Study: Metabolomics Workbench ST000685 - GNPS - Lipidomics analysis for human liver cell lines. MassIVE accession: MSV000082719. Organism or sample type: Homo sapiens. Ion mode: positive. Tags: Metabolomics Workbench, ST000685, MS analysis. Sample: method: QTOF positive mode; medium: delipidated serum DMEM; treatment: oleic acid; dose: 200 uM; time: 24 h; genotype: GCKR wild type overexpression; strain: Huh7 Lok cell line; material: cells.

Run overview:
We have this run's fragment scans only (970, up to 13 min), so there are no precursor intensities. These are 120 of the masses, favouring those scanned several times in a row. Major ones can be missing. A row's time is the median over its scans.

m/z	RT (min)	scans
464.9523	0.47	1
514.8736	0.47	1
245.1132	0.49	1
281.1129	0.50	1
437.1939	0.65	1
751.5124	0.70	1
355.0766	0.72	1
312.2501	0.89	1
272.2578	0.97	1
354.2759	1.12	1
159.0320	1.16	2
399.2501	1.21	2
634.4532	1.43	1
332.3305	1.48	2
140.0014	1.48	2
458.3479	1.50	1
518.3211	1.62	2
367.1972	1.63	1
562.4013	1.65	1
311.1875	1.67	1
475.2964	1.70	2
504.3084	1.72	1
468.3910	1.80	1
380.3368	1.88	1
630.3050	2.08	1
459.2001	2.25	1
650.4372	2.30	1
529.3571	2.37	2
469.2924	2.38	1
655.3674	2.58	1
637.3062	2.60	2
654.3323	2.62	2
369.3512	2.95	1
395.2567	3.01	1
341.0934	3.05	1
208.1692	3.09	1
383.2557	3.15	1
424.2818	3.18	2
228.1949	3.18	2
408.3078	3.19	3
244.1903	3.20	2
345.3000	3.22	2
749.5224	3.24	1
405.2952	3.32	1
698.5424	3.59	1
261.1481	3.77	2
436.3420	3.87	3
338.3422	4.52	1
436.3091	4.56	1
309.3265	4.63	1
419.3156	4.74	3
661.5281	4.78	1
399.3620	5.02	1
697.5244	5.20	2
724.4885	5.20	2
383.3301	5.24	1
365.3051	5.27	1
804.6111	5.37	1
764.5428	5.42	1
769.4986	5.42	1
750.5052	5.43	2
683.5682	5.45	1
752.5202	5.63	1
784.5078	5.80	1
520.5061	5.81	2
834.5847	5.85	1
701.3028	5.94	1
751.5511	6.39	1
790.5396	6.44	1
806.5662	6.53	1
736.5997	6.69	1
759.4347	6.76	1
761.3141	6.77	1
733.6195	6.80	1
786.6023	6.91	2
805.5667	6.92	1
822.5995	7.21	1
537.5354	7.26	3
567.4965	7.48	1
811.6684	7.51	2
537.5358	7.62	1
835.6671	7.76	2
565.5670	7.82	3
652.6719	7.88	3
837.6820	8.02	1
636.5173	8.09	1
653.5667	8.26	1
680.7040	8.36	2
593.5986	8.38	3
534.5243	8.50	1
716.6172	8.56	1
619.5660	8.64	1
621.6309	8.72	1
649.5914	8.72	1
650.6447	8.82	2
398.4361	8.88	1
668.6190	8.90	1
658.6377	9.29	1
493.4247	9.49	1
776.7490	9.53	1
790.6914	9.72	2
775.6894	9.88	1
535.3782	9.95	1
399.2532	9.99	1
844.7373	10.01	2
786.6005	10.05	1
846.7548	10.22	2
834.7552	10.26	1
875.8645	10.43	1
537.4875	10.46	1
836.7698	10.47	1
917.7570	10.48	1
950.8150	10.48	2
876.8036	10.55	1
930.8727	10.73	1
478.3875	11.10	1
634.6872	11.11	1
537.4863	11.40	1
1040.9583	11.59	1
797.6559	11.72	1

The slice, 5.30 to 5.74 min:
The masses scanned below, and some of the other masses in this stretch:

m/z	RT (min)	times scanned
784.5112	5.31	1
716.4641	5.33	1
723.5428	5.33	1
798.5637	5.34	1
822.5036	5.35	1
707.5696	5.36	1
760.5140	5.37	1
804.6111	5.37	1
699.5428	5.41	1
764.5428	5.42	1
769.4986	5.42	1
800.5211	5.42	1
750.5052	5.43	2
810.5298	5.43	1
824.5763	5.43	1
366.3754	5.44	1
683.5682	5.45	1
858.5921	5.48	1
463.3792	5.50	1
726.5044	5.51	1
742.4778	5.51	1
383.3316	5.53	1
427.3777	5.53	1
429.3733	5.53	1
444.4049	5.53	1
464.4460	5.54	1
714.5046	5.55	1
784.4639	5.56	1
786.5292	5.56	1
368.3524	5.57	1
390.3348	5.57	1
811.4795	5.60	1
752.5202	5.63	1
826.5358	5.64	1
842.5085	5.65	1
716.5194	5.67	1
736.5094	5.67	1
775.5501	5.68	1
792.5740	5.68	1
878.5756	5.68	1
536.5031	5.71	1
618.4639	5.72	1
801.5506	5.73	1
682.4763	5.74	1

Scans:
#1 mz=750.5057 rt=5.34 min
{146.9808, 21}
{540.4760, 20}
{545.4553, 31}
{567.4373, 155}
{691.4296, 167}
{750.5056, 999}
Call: C40H74NNaO8P+; most likely C40H74NO8P as [M+Na]+. No structure assigned. Estimated probability 0.98.
Annotated peaks: 146.9808 C2H5NaO4P+ | 691.4296 C37H65NaO8P+ loss of C3H9N | 750.5056 C40H74NNaO8P+ precursor

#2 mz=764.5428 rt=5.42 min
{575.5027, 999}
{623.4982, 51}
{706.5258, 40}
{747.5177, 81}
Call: Level 3: PG 34:2 | C40H75O10P | [M+NH4]+. Only the total of carbons and double bonds is known.
Annotated peaks: 575.5027 C37H67O4+ | 623.4982 C34H72O7P+ | 747.5177 C40H76O10P+ loss of NH3

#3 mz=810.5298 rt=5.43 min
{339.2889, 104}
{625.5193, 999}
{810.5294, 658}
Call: Composition C44H77NO10P+; not identified further. Estimated probability 0.97.
Annotated peaks: 339.2889 C21H39O3+ | 810.5294 C44H77NO10P+ precursor

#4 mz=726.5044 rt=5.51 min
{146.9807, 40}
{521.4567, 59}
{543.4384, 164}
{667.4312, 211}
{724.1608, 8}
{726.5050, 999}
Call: [M+Na]+ of PC 30:1, C38H74NO8P. Estimated probability 0.98.
Annotated peaks: 146.9807 C2H5NaO4P+ | 521.4567 C33H61O4+ | 667.4312 C35H65NaO8P+ loss of C3H9N | 726.5050 C38H74NNaO8P+ precursor

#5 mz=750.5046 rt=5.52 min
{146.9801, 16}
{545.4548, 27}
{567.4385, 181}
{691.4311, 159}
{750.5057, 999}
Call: C40H74NNaO8P+; most likely C40H74NO8P as [M+Na]+. No structure assigned. Estimated probability 0.98.
Annotated peaks: 691.4311 C37H65NaO8P+ loss of C3H9N | 750.5057 C40H74NNaO8P+ precursor

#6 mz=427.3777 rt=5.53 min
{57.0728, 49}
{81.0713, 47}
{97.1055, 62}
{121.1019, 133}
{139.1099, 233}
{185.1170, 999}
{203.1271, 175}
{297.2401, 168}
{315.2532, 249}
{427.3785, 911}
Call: Composition C26H51O4+; not identified further. Estimated probability 1.00.
Annotated peaks: 121.1019 C9H13+ | 185.1170 C10H17O3+ | 203.1271 C10H19O4+ | 297.2401 C18H33O3+ | 315.2532 C18H35O4+ | 427.3785 C26H51O4+ precursor

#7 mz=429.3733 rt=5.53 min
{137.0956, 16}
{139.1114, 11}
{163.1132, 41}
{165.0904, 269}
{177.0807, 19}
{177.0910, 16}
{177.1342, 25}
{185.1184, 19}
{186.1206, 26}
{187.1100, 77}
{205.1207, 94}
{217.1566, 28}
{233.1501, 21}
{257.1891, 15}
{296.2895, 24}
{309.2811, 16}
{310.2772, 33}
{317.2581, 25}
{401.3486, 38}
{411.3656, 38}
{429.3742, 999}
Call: Composition C29H49O2+; not identified further. Estimated probability 0.98.
Annotated peaks: 137.0956 C9H13O+ | 139.1114 C9H15O+ | 165.0904 C10H13O2+ | 177.0910 C11H13O2+ | 205.1207 C13H17O2+ | 257.1891 C18H25O+ | 429.3742 C29H49O2+ precursor

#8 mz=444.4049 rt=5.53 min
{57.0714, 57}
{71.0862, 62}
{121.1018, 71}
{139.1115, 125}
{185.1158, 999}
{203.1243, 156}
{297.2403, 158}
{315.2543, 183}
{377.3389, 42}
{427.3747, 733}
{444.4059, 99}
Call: Composition C26H54NO4+; not identified further. This ion alone may not settle the call. Estimated probability 0.97.
Annotated peaks: 71.0862 C5H11+ | 121.1018 C9H13+ | 139.1115 C9H15O+ | 185.1158 C10H17O3+ | 315.2543 C18H35O4+ | 377.3389 C25H45O2+ | 444.4059 C26H54NO4+ precursor

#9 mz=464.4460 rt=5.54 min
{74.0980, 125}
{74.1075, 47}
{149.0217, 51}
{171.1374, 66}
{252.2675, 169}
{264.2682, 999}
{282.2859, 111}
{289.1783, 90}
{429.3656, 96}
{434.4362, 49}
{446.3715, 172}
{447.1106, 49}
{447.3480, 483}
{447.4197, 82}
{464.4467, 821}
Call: ceramide; Cer 18:1;O2/12:0; C30H59NO3; [M+H-H2O]+.
Annotated peaks: 171.1374 C10H19O2+ | 252.2675 C17H34N+ | 264.2682 C18H34N+ | 434.4362 C29H56NO+ loss of CH2O | 447.4197 C30H55O2+ loss of NH3 | 464.4467 C30H58NO2+ precursor

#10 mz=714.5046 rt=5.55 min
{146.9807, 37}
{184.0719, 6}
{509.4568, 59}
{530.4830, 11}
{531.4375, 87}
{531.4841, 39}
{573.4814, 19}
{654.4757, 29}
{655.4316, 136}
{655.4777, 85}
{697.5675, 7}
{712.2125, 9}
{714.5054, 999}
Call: C37H74NNaO8P+; most likely C37H74NO8P as [M+Na]+. No structure assigned. Estimated probability 0.92. Class: Glycerophospholipids.
Annotated peaks: 146.9807 C2H5NaO4P+ | 509.4568 C32H61O4+ | 573.4814 C35H66NaO4+ | 655.4316 C34H65NaO8P+ loss of C3H9N | 714.5054 C37H74NNaO8P+ precursor

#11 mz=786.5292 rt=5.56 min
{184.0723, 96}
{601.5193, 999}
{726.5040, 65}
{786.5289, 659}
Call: Lipid: PS 36:3 (C42H76NO10P, [M+H]+).
Annotated peaks: 601.5193 C39H69O4+ | 726.5040 C40H73NO8P+ loss of C2H4O2 | 786.5289 C42H77NO10P+ precursor

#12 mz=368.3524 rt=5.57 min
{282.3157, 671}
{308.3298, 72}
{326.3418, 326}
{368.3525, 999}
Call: Composition C23H46NO2+; not identified further. Estimated probability 0.98.
Annotated peaks: 282.3157 C19H40N+ loss of C4H6O2 | 308.3298 C21H42N+ loss of C2H4O2 | 326.3418 C21H44NO+ loss of C2H2O | 368.3525 C23H46NO2+ precursor

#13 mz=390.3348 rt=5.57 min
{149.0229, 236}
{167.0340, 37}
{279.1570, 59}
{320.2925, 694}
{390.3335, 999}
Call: Composition C23H45NNaO2+; not identified further. This ion alone may not settle the call. Estimated probability 0.96.

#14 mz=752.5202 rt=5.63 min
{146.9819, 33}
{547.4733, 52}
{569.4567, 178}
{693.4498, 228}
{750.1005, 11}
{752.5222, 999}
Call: C40H76NNaO8P+; most likely C40H76NO8P as [M+Na]+. No structure assigned. Estimated probability 0.98. Class: Glycerophospholipids.
Annotated peaks: 146.9819 C2H5NaO4P+ | 547.4733 C35H63O4+ | 693.4498 C37H67NaO8P+ loss of C3H9N | 752.5222 C40H76NNaO8P+ precursor

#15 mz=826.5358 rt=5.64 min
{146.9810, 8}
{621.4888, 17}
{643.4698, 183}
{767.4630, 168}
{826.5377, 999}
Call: C46H78NNaO8P+; most likely C46H78NO8P as [M+Na]+. No structure assigned. Estimated probability 0.97.
Annotated peaks: 146.9810 C2H5NaO4P+ | 621.4888 C41H65O4+ | 767.4630 C43H69NaO8P+ loss of C3H9N | 826.5377 C46H78NNaO8P+ precursor

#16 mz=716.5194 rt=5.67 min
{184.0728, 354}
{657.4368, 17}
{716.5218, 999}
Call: Composition C39H75NO8P+; not identified further. Estimated probability 0.97.
Annotated peaks: 184.0728 C5H15NO4P+ | 716.5218 C39H75NO8P+ precursor

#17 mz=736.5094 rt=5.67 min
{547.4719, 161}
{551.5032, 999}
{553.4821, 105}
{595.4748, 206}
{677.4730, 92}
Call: Level 3: PS 32:0 | C38H74NO10P | [M+H]+.
Annotated peaks: 547.4719 C35H63O4+ | 551.5032 C35H67O4+ | 553.4821 C34H65O5+ | 677.4730 C36H70O9P+ loss of C2H5NO

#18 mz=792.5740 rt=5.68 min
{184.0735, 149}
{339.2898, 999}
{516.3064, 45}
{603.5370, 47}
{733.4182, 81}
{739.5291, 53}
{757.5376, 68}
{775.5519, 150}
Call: C42H83NO10P+; most likely C42H79O10P as [M+NH4]+. No structure assigned. This scan alone may not settle the call. Estimated probability 0.90.
Annotated peaks: 184.0735 C5H15NO4P+ | 339.2898 C21H39O3+ | 603.5370 C39H71O4+ | 739.5291 C42H76O8P+ loss of 2 H2O + NH3 | 757.5376 C42H78O9P+ loss of H2O + NH3 | 775.5519 C42H80O10P+ loss of NH3

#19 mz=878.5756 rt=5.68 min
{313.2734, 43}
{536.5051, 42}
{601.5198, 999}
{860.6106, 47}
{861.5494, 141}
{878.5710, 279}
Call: Lipid: PI 36:3 (C45H81O13P, [M+NH4]+). Sum composition; the individual chains are not resolved.
Annotated peaks: 313.2734 C19H37O3+ | 536.5051 C34H66NO3+ | 601.5198 C39H69O4+ | 861.5494 C45H82O13P+ loss of NH3 | 878.5710 C45H85NO13P+ precursor

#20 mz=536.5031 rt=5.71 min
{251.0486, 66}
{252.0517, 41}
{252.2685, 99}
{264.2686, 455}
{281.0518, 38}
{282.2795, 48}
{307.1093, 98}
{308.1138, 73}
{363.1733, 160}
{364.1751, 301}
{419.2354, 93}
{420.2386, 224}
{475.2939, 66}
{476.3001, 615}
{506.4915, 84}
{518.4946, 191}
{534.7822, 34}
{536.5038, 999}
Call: Lipid: Cer 18:1;O2/16:1 (C34H65NO3, [M+H]+).
Annotated peaks: 252.2685 C17H34N+ | 264.2686 C18H34N+ | 282.2795 C18H36NO+ | 506.4915 C33H64NO2+ loss of CH2O | 518.4946 C34H64NO2+ loss of H2O | 536.5038 C34H66NO3+ precursor

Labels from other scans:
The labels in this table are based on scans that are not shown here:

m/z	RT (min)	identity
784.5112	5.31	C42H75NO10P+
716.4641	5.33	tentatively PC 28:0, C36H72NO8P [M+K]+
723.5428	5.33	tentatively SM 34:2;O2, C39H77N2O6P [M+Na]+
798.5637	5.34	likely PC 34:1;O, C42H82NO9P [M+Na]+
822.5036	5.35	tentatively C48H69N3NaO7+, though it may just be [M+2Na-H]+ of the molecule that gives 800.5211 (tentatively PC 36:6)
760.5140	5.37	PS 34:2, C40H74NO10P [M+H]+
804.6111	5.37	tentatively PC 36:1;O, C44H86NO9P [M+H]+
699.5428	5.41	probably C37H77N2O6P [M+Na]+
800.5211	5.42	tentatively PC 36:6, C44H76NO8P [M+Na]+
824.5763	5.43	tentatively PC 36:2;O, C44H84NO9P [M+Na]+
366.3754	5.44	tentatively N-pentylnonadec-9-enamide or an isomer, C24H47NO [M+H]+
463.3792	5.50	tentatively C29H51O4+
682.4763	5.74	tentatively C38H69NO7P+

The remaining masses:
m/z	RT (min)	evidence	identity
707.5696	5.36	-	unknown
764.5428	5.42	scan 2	PG 34:2 or its isomer BMP, C40H75O10P [M+NH4]+
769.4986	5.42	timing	probably [M+Na]+ of the molecule that gives 764.5428 (PG 34:2 or its isomer BMP)
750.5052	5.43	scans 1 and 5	probably C40H74NO8P [M+Na]+
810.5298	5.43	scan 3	C44H77NO10P+
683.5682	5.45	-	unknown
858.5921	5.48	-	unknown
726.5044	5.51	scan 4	PC 30:1, C38H74NO8P [M+Na]+
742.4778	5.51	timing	probably [M+K]+ of the molecule that gives 726.5044 (PC 30:1)
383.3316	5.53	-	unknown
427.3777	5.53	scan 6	C26H51O4+
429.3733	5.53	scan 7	C29H49O2+
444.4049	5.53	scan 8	probably C26H54NO4+
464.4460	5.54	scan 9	Cer 18:1;O2/12:0, C30H59NO3 [M+H-H2O]+
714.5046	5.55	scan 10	probably C37H74NO8P [M+Na]+
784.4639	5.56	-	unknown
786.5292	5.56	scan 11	PS 36:3, C42H76NO10P [M+H]+
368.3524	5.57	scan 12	C23H46NO2+
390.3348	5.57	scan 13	probably C23H45NNaO2+
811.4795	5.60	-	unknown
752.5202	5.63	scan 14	probably C40H76NO8P [M+Na]+
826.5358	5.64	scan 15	probably C46H78NO8P [M+Na]+
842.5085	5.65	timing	probably [M+K]+ of the molecule that gives 826.5358 (C46H78NO8P)
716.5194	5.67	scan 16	C39H75NO8P+
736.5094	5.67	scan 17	PS 32:0, C38H74NO10P [M+H]+
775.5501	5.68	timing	probably [M+H]+ of the molecule that gives 792.5740 (C42H79O10P)
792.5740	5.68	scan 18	probably C42H79O10P [M+NH4]+
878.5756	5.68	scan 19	PI 36:3, C45H81O13P [M+NH4]+
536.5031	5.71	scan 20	Cer 18:1;O2/16:1, C34H65NO3 [M+H]+
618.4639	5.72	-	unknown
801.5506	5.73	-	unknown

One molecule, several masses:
- At 5.42 min, 2 masses probably come from one molecule, PG 34:2 or its isomer BMP (C40H75O10P): 764.5428 [M+NH4]+ and 769.4986 [M+Na]+.
- At 5.51 min, 2 masses probably come from one molecule, PC 30:1 (C38H74NO8P): 726.5044 [M+Na]+ and 742.4778 [M+K]+.
- At 5.64 min, 2 masses probably come from one molecule, C46H78NO8P: 826.5358 [M+Na]+ and 842.5085 [M+K]+.
- At 5.68 min, 2 masses probably come from one molecule, C42H79O10P: 792.5740 [M+NH4]+ and 775.5501 [M+H]+.